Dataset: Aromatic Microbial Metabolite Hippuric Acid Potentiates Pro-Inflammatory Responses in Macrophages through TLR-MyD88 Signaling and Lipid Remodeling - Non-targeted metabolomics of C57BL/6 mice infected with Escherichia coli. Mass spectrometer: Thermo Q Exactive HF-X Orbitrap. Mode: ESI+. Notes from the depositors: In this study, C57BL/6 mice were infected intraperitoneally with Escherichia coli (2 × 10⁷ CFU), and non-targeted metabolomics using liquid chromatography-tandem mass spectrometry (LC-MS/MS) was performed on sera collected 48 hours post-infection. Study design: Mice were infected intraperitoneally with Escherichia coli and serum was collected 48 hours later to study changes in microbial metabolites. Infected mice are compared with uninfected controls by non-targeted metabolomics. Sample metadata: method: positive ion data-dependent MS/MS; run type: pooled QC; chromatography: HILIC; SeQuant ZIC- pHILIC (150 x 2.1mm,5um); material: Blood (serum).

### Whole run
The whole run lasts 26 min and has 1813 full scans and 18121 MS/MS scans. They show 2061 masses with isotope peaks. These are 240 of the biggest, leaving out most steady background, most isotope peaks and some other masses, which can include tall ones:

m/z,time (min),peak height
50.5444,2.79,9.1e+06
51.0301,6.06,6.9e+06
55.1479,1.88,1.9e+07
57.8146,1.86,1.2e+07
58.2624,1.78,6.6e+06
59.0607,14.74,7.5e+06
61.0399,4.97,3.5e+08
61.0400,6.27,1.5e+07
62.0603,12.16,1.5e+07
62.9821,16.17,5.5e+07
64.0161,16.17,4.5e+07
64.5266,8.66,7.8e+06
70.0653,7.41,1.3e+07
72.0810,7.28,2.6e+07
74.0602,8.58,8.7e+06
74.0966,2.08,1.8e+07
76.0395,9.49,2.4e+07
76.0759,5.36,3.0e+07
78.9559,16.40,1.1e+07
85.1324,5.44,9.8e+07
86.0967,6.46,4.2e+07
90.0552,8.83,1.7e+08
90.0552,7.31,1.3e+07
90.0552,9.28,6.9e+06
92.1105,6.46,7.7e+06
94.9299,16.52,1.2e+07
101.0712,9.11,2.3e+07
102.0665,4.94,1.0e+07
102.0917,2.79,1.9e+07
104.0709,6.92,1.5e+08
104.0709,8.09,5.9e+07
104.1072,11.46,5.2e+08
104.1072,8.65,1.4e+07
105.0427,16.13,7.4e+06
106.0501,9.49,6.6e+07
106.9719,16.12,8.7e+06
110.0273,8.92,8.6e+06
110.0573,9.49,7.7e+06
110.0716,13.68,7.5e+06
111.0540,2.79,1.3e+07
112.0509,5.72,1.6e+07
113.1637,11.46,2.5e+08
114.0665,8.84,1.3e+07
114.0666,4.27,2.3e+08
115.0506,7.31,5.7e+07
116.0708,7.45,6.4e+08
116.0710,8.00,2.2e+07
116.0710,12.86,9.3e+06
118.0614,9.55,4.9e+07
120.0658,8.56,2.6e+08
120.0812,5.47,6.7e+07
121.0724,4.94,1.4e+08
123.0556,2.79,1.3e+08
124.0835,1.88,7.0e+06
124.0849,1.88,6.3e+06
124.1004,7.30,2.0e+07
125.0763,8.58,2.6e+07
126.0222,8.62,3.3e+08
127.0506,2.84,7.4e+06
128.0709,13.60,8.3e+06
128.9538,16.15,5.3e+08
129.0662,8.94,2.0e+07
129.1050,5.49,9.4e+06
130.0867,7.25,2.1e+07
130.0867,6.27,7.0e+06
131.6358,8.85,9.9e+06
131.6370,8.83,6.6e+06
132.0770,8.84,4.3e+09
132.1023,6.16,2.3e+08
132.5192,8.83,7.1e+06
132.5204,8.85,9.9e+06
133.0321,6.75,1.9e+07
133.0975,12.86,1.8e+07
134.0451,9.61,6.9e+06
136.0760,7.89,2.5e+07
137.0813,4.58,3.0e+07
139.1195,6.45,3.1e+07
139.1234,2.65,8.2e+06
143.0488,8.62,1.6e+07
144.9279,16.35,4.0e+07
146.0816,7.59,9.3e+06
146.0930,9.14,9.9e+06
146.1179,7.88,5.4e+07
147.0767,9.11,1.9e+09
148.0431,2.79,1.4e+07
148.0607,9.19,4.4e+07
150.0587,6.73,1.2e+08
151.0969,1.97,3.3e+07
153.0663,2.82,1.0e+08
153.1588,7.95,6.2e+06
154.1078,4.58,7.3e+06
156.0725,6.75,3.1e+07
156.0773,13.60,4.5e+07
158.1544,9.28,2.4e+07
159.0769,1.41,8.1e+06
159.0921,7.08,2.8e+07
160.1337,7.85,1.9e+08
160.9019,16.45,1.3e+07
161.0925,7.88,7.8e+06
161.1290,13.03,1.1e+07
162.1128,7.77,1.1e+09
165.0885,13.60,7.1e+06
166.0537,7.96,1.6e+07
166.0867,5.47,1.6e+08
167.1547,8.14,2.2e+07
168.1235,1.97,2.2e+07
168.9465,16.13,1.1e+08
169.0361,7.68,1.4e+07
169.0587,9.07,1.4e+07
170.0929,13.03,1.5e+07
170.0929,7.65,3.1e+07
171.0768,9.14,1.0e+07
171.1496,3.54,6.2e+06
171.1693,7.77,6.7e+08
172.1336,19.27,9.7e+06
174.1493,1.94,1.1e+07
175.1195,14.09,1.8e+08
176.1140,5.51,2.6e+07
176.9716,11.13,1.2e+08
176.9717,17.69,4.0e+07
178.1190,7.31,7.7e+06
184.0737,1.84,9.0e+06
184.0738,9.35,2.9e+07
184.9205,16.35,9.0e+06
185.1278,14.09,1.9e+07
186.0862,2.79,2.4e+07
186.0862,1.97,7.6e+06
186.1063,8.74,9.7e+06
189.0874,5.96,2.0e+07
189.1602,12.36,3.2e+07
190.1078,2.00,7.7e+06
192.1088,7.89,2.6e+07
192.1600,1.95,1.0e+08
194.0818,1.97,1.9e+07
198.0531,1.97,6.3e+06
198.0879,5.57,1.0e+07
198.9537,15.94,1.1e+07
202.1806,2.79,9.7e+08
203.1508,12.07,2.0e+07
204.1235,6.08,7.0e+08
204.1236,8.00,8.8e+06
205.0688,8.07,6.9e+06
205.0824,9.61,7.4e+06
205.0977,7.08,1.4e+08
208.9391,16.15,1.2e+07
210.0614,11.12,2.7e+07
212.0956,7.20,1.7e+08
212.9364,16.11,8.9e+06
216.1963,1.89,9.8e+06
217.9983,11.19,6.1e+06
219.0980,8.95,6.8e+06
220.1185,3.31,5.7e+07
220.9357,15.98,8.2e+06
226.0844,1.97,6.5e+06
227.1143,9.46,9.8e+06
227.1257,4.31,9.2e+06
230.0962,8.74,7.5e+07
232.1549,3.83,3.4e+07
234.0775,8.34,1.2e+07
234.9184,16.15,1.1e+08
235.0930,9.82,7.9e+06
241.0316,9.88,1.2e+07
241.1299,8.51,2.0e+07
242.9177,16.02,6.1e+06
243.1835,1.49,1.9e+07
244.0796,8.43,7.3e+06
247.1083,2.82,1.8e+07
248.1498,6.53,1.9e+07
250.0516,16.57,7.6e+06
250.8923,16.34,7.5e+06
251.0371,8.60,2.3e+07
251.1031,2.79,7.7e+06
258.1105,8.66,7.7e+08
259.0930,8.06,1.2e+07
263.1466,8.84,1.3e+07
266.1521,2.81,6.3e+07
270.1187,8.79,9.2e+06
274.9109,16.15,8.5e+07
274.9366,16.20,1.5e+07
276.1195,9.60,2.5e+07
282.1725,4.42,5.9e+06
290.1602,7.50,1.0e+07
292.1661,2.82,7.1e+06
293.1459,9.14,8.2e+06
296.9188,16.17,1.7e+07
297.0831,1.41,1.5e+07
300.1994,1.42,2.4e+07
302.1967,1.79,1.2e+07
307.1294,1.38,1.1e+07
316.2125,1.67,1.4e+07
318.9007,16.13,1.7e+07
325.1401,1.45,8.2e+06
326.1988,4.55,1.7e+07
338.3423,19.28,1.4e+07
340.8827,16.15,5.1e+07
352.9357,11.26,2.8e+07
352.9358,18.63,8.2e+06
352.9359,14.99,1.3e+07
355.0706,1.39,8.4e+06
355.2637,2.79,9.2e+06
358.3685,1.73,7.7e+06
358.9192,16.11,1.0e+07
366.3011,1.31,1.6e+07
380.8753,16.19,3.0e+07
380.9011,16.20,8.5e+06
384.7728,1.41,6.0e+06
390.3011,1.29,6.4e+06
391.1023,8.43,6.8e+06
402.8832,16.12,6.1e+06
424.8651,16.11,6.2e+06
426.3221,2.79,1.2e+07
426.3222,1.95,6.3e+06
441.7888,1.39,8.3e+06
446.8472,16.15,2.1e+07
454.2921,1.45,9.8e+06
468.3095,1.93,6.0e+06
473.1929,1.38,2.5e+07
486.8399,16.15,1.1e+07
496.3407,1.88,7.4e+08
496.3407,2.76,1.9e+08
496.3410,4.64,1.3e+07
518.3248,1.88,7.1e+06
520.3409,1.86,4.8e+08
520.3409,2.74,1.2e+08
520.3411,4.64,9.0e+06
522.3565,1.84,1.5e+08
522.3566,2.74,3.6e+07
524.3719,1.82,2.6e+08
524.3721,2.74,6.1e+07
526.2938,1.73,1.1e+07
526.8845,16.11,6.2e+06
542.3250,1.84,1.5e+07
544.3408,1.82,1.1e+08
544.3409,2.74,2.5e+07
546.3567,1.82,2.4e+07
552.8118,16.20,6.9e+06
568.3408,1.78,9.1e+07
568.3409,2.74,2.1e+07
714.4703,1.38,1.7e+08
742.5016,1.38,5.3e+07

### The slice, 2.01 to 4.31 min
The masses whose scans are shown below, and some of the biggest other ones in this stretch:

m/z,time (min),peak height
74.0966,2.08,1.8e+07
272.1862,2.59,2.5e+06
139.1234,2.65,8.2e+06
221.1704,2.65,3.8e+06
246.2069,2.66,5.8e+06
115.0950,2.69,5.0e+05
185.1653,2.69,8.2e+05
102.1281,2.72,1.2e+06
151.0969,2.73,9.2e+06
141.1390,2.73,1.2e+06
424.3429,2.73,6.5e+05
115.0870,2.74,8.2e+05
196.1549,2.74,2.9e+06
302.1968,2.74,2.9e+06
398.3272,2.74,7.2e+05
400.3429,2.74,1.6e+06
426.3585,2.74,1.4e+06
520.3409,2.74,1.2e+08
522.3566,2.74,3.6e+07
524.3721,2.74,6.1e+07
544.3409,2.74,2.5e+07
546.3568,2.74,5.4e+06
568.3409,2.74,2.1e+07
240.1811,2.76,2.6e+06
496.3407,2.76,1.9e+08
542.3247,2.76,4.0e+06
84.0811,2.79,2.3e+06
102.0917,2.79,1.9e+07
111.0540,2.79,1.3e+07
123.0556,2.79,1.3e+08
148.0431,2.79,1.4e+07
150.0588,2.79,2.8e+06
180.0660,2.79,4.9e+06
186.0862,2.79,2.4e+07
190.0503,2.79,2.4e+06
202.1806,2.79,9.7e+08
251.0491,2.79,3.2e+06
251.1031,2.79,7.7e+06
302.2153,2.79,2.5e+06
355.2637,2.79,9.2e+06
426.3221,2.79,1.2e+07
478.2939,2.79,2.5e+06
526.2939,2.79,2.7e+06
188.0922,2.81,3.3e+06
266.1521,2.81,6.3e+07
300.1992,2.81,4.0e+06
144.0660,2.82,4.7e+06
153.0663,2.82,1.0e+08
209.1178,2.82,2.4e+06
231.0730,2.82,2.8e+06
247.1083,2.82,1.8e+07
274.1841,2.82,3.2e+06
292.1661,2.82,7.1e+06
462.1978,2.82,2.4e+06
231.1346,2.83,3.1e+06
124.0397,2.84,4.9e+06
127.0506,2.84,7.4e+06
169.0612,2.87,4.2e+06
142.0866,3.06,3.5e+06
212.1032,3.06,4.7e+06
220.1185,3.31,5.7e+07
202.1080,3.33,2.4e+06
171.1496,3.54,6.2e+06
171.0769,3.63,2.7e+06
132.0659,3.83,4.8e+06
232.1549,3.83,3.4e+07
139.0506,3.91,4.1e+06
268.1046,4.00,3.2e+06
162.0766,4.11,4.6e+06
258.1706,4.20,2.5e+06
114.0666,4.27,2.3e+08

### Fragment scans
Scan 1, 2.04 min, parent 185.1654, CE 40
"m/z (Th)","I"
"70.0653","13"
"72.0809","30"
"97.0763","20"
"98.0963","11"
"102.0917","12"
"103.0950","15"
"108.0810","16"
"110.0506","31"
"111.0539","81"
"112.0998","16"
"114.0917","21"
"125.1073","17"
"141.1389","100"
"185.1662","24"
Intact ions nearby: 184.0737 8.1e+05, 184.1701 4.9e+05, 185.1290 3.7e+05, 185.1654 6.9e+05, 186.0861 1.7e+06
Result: Best ion formula, uncertain: C10H21N2O+. (p = 0.81) The spectrum may be mixed.
Fragment ions: 185.1662 C10H21N2O+ (precursor) | 141.1389 C8H17N2+ | 125.1073 C7H13N2+ | 114.0917 C6H12NO+ | 108.0810 C7H10N+ | 102.0917 C5H12NO+ | 98.0963 C6H12N+ | 97.0763 C5H9N2+ | 72.0809 C4H10N+ | 70.0653 C4H8N+

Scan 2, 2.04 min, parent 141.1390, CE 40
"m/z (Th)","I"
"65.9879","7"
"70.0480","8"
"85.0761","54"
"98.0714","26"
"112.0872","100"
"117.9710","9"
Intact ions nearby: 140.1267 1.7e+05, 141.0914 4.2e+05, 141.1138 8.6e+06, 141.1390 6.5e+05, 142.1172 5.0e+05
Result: Best ion formula, uncertain: C8H17N2+. The spectrum may be mixed.

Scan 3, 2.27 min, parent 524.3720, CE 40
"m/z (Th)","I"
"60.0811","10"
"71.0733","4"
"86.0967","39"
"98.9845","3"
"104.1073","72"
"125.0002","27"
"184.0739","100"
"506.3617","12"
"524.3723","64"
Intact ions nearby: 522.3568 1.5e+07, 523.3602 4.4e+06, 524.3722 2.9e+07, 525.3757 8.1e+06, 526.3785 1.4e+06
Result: Fragments are those of a lysophosphatidylcholine. Mass fits LPC 18:0, C26H54NO7P, as [M+H]+.
Fragment ions: 524.3723 C26H55NO7P+ (precursor) | 506.3617 C26H53NO6P+ | 184.0739 C5H15NO4P+ | 125.0002 C2H6O4P+ | 104.1073 C5H14NO+ | 86.0967 C5H12N+ | 60.0811 C3H10N+

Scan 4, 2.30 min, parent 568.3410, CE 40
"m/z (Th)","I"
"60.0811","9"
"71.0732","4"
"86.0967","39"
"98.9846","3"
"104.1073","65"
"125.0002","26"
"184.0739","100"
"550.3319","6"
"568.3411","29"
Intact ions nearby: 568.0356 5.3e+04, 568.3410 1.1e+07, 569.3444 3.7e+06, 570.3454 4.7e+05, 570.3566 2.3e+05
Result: Fragments are those of a lysophosphatidylcholine. Mass fits LPC 22:6, C30H50NO7P, as [M+H]+.
Fragment ions: 568.3411 C30H51NO7P+ (precursor) | 550.3319 C30H49NO6P+ | 184.0739 C5H15NO4P+ | 125.0002 C2H6O4P+ | 104.1073 C5H14NO+ | 86.0967 C5H12N+ | 60.0811 C3H10N+

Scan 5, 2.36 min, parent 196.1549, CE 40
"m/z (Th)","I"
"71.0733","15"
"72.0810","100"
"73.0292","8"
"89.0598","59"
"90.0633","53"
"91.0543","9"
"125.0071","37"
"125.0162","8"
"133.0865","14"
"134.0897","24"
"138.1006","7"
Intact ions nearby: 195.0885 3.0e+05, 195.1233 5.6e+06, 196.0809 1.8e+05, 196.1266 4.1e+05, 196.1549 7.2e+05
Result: Best ion formula, uncertain: C8H22NO4+. This spectrum alone may not be enough to confirm it. (p = 0.82).
Fragment ions: 133.0865 C6H13O3+ | 91.0543 C7H7+ | 89.0598 C4H9O2+ | 73.0292 C3H5O2+

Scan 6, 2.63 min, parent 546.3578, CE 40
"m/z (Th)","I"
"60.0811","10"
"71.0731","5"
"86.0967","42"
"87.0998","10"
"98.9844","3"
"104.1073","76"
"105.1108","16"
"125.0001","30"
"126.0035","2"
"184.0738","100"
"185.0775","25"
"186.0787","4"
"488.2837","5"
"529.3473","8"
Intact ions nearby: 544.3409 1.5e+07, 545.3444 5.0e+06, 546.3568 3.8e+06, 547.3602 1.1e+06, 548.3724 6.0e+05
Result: Level 3: LPC 20:3 | C28H52NO7P | [M+H]+. The chain is known only by its carbons and double bonds.
Fragment ions: 184.0738 C5H15NO4P+ | 125.0001 C2H6O4P+ | 104.1073 C5H14NO+ | 86.0967 C5H12N+ | 60.0811 C3H10N+

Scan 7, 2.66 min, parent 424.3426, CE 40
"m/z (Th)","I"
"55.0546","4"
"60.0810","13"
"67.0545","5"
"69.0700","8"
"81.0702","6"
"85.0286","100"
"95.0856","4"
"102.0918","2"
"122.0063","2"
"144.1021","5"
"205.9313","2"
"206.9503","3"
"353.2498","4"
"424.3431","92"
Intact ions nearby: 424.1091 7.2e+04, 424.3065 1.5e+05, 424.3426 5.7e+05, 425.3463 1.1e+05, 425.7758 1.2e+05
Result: Composition C25H46NO4+; not identified further. (p = 1.00).
Fragment ions: 424.3431 C25H46NO4+ (precursor) | 144.1021 C7H14NO2+ | 95.0856 C7H11+ | 85.0286 C4H5O2+ | 81.0702 C6H9+ | 69.0700 C5H9+ | 67.0545 C5H7+ | 60.0810 C3H10N+ | 55.0546 C4H7+

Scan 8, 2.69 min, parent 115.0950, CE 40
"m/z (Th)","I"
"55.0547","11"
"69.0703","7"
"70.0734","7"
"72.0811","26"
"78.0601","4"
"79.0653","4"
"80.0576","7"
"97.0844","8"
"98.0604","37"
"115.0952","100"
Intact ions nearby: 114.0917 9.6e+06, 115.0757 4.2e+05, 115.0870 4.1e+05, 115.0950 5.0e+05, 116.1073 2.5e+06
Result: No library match. No confident formula. The spectrum may be mixed.

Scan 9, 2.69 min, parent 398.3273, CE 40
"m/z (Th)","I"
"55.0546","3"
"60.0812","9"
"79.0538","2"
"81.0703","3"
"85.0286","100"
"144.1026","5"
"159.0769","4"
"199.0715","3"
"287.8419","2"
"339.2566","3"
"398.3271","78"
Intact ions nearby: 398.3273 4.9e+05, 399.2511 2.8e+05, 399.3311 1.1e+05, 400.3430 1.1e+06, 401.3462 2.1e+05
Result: Composition C23H44NO4+; not identified further. (p = 1.00). Likely class: Fatty Acyls.
Fragment ions: 398.3271 C23H44NO4+ (precursor) | 144.1026 C7H14NO2+ | 85.0286 C4H5O2+ | 60.0812 C3H10N+

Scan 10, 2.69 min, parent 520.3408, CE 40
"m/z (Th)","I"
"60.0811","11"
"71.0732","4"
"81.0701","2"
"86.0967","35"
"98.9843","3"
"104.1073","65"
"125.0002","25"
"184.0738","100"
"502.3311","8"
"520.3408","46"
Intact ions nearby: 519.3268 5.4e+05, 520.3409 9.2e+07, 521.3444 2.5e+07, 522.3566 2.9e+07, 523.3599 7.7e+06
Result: LPC 18:2, C26H50NO7P, [M+H]+; lysophosphatidylcholine by its class-specific fragments.
Fragment ions: 520.3408 C26H51NO7P+ (precursor) | 502.3311 C26H49NO6P+ | 184.0738 C5H15NO4P+ | 125.0002 C2H6O4P+ | 104.1073 C5H14NO+ | 86.0967 C5H12N+ | 60.0811 C3H10N+

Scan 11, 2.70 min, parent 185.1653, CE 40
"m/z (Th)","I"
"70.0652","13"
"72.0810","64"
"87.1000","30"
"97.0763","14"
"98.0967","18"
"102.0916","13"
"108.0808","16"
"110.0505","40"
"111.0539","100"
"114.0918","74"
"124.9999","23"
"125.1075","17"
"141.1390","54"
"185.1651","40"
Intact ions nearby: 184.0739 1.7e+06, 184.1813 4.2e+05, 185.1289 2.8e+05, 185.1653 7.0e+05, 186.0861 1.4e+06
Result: Best ion formula, uncertain: C10H21N2O+. (p = 0.81).
Fragment ions: 185.1651 C10H21N2O+ (precursor) | 141.1390 C8H17N2+ | 125.1075 C7H13N2+ | 114.0918 C6H12NO+ | 108.0808 C7H10N+ | 102.0916 C5H12NO+ | 98.0967 C6H12N+ | 97.0763 C5H9N2+ | 72.0810 C4H10N+ | 70.0652 C4H8N+

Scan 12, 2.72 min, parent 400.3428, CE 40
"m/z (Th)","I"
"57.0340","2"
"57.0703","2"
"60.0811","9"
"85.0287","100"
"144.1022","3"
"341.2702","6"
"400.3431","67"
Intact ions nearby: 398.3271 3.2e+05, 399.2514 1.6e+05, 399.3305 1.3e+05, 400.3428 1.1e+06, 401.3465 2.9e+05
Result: Composition C23H46NO4+; not identified further. (p = 1.00).
Fragment ions: 400.3431 C23H46NO4+ (precursor) | 341.2702 C20H37O4+ | 85.0287 C4H5O2+ | 60.0811 C3H10N+

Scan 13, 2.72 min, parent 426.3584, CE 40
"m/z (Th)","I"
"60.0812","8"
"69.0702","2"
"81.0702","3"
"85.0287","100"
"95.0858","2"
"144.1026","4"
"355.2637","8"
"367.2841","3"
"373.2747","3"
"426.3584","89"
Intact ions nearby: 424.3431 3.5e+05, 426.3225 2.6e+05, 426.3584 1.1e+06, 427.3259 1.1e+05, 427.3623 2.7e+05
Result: Composition C25H48NO4+; not identified further. (p = 1.00).
Fragment ions: 426.3584 C25H48NO4+ (precursor) | 85.0287 C4H5O2+ | 60.0812 C3H10N+

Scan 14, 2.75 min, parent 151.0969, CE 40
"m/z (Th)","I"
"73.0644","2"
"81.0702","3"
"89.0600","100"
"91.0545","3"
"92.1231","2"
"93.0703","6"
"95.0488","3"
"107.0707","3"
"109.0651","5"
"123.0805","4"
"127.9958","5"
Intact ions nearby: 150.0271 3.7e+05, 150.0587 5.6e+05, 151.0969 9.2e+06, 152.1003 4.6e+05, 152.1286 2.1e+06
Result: [M+H]+ of C6H14O4; a weak lead is Triethylene glycol, OCCOCCOCCO or something close to it. (p = 0.52).
Fragment ions: 89.0600 C4H9O2+
Ranked candidates for C6H14O4 [M+H]+: Triethylene glycol, OCCOCCOCCO (46%) | not listed (54%)

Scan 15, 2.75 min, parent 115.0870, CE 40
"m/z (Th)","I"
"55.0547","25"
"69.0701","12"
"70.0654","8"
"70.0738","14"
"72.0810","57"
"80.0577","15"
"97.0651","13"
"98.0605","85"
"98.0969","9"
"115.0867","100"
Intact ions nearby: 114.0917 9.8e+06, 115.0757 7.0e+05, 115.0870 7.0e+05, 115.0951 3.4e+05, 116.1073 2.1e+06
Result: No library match. Tentative formulas, best first: C5H11N2O+, score 0.95. If right, neutral C5H10N2O, [M+H]+. If C5H11N2O+: fragment formulas: 98.0605 C5H8NO+, 72.0810 C4H10N+, 70.0654 C4H8N+, 55.0547 C4H7+. Losses from the precursor: NH3 to 98.0605, HNCO to 72.0810. The spectrum may be mixed.

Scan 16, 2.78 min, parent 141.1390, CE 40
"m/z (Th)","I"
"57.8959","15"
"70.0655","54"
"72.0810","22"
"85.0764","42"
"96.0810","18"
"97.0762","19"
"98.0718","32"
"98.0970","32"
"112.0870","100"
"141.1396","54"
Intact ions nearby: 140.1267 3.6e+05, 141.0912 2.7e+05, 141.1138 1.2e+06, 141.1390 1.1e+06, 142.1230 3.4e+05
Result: Likely formula C8H16N2 ([M+H]+, ion C8H17N2+). (p = 0.79) The spectrum may be mixed.
Fragment ions: 141.1396 C8H17N2+ (precursor) | 98.0970 C6H12N+ | 97.0762 C5H9N2+ | 96.0810 C6H10N+ | 85.0764 C4H9N2+ | 72.0810 C4H10N+ | 70.0655 C4H8N+

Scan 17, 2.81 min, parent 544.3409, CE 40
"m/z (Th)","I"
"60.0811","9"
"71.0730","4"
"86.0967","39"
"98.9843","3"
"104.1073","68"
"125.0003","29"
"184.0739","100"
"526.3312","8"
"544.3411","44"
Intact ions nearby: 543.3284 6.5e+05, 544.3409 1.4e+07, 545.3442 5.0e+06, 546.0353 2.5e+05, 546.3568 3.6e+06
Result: A weak lead: LPC 20:4, C28H50NO7P, [M+H]+. (p = 0.62).
Fragment ions: 544.3411 C28H51NO7P+ (precursor) | 526.3312 C28H49NO6P+ | 184.0739 C5H15NO4P+ | 125.0003 C2H6O4P+ | 104.1073 C5H14NO+ | 86.0967 C5H12N+ | 60.0811 C3H10N+

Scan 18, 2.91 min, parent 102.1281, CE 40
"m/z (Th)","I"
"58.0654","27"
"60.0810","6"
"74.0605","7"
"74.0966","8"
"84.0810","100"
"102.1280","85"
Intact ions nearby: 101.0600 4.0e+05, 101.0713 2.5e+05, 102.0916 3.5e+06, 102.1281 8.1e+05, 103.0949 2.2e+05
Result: Likely formula C6H15N ([M+H]+, ion C6H16N+). The spectrum may be mixed.

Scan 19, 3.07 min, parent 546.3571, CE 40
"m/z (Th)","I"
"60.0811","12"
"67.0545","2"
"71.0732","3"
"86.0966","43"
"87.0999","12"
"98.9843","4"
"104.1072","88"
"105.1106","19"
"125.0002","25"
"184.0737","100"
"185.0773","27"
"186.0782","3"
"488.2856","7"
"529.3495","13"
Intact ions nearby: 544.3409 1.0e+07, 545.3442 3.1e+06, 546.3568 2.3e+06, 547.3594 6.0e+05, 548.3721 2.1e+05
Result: Fragments are those of a lysophosphatidylcholine. Mass fits LPC 20:3, C28H52NO7P, as [M+H]+.
Fragment ions: 184.0737 C5H15NO4P+ | 125.0002 C2H6O4P+ | 104.1072 C5H14NO+ | 86.0966 C5H12N+ | 60.0811 C3H10N+

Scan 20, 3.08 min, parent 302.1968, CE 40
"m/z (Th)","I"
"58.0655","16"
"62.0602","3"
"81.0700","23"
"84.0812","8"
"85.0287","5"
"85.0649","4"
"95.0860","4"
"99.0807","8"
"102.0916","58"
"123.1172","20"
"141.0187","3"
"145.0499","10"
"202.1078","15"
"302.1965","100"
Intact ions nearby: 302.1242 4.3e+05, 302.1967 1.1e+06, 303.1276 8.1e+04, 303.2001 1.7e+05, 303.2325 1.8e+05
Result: Composition C15H28NO5+; not identified further. (p = 0.98).
Fragment ions: 302.1965 C15H28NO5+ (precursor) | 202.1078 C9H16NO4+ | 145.0499 C6H9O4+ | 141.0187 C6H5O4+ | 123.1172 C9H15+ | 102.0916 C5H12NO+ | 99.0807 C6H11O+ | 95.0860 C7H11+ | 85.0649 C5H9O+ | 85.0287 C4H5O2+ | 84.0812 C5H10N+ | 81.0700 C6H9+ | 62.0602 C2H8NO+ | 58.0655 C3H8N+

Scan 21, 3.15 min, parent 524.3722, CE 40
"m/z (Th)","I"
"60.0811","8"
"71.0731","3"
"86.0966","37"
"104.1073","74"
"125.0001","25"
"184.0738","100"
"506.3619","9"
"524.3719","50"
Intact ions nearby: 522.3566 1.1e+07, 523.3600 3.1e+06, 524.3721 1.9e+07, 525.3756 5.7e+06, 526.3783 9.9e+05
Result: Level 3: LPC 18:0 | C26H54NO7P | [M+H]+.
Fragment ions: 524.3719 C26H55NO7P+ (precursor) | 506.3619 C26H53NO6P+ | 184.0738 C5H15NO4P+ | 125.0001 C2H6O4P+ | 104.1073 C5H14NO+ | 86.0966 C5H12N+ | 60.0811 C3H10N+

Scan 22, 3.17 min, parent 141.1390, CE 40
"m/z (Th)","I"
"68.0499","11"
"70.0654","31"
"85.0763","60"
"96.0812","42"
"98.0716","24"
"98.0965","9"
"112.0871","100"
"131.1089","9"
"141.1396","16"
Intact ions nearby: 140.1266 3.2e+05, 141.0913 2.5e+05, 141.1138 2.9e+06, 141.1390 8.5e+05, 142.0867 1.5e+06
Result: Likely formula C8H16N2 ([M+H]+, ion C8H17N2+). (p = 0.78) The spectrum may be mixed.
Fragment ions: 141.1396 C8H17N2+ (precursor) | 98.0965 C6H12N+ | 96.0812 C6H10N+ | 85.0763 C4H9N2+ | 70.0654 C4H8N+ | 68.0499 C4H6N+

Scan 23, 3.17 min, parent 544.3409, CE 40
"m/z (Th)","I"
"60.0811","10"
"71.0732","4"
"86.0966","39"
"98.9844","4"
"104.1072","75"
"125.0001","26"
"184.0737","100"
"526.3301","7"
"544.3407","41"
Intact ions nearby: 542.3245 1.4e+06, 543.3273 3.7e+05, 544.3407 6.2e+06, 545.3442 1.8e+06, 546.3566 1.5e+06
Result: A weak lead: LPC 20:4, C28H50NO7P, [M+H]+. (p = 0.62).
Fragment ions: 544.3407 C28H51NO7P+ (precursor) | 526.3301 C28H49NO6P+ | 184.0737 C5H15NO4P+ | 125.0001 C2H6O4P+ | 104.1072 C5H14NO+ | 86.0966 C5H12N+ | 60.0811 C3H10N+

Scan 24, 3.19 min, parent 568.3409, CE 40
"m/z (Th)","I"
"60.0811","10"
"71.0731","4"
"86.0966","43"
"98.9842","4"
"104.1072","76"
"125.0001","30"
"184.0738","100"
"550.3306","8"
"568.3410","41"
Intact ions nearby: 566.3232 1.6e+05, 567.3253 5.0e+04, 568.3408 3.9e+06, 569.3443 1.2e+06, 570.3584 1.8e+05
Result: This mass peaks at the same time as that of scan 6, and together they fit one molecule, C28H52NO7P, as [M+H]+ there and [M+Na]+ here. From this scan alone: lysophosphatidylcholine; LPC 22:6; C30H50NO7P; [M+H]+.
Fragment ions: 568.3410 C30H51NO7P+ (precursor) | 550.3306 C30H49NO6P+ | 184.0738 C5H15NO4P+ | 125.0001 C2H6O4P+ | 104.1072 C5H14NO+ | 86.0966 C5H12N+ | 60.0811 C3H10N+

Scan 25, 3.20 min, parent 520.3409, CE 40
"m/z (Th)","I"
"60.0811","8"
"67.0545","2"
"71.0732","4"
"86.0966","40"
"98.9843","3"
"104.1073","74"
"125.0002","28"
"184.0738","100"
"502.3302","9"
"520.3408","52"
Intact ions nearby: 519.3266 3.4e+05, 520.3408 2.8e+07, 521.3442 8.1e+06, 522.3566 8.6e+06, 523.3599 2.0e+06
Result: Level 3: LPC 18:2 | C26H50NO7P | [M+H]+.
Fragment ions: 520.3408 C26H51NO7P+ (precursor) | 502.3302 C26H49NO6P+ | 184.0738 C5H15NO4P+ | 125.0002 C2H6O4P+ | 104.1073 C5H14NO+ | 86.0966 C5H12N+ | 60.0811 C3H10N+

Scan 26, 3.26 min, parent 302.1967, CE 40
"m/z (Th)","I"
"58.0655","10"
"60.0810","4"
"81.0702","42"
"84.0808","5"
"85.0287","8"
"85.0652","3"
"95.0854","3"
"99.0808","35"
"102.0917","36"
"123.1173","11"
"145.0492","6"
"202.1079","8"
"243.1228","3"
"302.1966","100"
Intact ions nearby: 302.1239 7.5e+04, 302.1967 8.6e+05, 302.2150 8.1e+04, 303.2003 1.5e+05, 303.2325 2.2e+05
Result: Composition C15H28NO5+; not identified further. (p = 0.99).
Fragment ions: 302.1966 C15H28NO5+ (precursor) | 243.1228 C12H19O5+ | 202.1079 C9H16NO4+ | 145.0492 C6H9O4+ | 123.1173 C9H15+ | 102.0917 C5H12NO+ | 99.0808 C6H11O+ | 95.0854 C7H11+ | 85.0652 C5H9O+ | 85.0287 C4H5O2+ | 84.0808 C5H10N+ | 81.0702 C6H9+ | 60.0810 C3H10N+ | 58.0655 C3H8N+

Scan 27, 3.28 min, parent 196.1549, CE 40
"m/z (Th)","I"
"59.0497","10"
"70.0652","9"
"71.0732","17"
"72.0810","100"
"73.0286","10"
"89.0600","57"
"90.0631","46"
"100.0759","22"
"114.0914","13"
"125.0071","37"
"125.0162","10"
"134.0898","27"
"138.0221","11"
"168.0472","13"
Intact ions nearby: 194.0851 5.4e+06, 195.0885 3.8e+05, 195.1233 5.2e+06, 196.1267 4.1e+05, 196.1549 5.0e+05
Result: Best ion formula, uncertain: C8H22NO4+. This spectrum alone may not be enough to confirm it. (p = 0.80) The spectrum may be mixed.
Fragment ions: 89.0600 C4H9O2+ | 73.0286 C3H5O2+ | 59.0497 C3H7O+

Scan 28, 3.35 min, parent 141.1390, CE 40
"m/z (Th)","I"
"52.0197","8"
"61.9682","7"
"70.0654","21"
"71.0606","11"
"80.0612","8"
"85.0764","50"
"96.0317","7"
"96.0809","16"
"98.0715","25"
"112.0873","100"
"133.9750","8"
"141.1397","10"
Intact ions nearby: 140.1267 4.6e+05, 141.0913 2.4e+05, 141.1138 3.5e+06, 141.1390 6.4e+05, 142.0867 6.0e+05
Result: Best ion formula, uncertain: C8H17N2+. Possibly formed in the source. The spectrum may be mixed.

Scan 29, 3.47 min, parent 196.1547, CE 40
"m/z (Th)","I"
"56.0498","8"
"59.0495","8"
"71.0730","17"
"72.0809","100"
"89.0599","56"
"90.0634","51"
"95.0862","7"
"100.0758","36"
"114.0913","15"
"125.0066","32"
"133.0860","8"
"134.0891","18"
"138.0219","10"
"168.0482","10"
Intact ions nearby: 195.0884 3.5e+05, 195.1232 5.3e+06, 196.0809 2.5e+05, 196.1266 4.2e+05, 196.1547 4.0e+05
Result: Best ion formula, uncertain: C8H22NO4+. This spectrum alone may not be enough to confirm it. (p = 0.75) The spectrum may be mixed.
Fragment ions: 133.0860 C6H13O3+ | 95.0862 C7H11+ | 89.0599 C4H9O2+ | 59.0495 C3H7O+

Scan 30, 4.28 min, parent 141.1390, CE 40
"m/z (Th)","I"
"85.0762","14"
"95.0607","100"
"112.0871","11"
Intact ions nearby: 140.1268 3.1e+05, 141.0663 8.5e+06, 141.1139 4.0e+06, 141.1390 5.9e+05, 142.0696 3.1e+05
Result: Composition C8H17N2+; not identified further. Possibly formed in the source. Much of the strong signal is not assigned to this ion. The spectrum may be mixed.

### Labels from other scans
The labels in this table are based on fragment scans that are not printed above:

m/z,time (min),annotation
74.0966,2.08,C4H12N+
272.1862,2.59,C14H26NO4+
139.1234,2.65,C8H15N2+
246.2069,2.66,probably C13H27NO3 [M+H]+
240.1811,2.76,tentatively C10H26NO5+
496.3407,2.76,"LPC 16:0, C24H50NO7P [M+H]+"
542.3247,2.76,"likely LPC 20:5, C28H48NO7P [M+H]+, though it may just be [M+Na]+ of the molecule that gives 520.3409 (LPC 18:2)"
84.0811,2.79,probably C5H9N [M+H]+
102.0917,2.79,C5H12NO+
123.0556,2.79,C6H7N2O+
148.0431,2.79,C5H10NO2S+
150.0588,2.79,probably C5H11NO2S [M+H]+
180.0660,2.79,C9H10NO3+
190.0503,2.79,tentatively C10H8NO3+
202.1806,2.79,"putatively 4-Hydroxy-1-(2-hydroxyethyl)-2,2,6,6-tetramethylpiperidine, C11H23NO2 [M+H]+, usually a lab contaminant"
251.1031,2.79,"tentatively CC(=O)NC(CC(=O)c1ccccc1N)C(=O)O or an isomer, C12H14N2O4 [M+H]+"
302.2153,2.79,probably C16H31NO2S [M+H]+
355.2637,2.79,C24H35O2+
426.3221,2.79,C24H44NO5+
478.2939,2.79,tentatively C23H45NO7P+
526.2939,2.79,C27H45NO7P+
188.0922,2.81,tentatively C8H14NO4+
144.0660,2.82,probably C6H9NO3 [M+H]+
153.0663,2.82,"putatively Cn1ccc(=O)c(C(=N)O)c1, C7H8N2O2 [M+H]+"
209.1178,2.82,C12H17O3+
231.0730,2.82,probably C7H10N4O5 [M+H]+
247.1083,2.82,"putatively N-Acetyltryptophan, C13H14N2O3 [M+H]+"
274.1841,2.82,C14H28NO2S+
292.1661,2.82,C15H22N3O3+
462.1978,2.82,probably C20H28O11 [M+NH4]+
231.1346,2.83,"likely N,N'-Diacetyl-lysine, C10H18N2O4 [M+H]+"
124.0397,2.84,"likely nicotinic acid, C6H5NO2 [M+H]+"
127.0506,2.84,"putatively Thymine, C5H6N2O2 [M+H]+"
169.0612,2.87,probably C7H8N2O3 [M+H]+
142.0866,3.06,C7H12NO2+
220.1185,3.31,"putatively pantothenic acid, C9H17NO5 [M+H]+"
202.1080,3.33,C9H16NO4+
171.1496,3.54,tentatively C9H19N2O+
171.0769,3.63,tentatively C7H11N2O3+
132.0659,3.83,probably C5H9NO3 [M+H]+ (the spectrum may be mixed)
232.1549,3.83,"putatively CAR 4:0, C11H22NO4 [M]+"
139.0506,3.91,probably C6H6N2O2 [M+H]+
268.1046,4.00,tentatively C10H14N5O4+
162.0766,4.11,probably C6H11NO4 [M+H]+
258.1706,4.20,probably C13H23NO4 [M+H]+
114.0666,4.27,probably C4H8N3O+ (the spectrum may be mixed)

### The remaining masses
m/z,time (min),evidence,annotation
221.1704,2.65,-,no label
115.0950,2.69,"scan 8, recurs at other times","no label (perhaps background, or a peak's tail)"
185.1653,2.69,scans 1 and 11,tentatively C10H21N2O+ (the spectrum may be mixed)
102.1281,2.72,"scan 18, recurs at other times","probably C6H15N [M+H]+ (the spectrum may be mixed) (perhaps background, or a peak's tail)"
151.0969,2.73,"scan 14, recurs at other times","tentatively Triethylene glycol or an isomer, C6H14O4 [M+H]+, usually a lab contaminant (perhaps background, or a peak's tail)"
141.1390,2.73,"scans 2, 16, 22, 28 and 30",probably C8H16N2 [M+H]+ (the spectrum may be mixed)
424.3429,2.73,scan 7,C25H46NO4+
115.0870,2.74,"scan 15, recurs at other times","no label (perhaps background, or a peak's tail)"
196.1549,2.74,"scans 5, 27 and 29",tentatively C8H22NO4+
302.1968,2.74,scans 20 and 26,C15H28NO5+
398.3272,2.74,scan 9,C23H44NO4+
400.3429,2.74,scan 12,C23H46NO4+
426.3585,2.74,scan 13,C25H48NO4+
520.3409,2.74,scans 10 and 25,"LPC 18:2, C26H50NO7P [M+H]+"
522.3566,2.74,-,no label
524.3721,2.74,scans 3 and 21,"LPC 18:0, C26H54NO7P [M+H]+"
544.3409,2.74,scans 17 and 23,"tentatively LPC 20:4, C28H50NO7P [M+H]+"
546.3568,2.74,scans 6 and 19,"LPC 20:3, C28H52NO7P [M+H]+"
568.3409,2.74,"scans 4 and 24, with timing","LPC 22:6, C30H50NO7P [M+H]+, though it may just be [M+Na]+ of the molecule that gives 546.3568 (LPC 20:3)"
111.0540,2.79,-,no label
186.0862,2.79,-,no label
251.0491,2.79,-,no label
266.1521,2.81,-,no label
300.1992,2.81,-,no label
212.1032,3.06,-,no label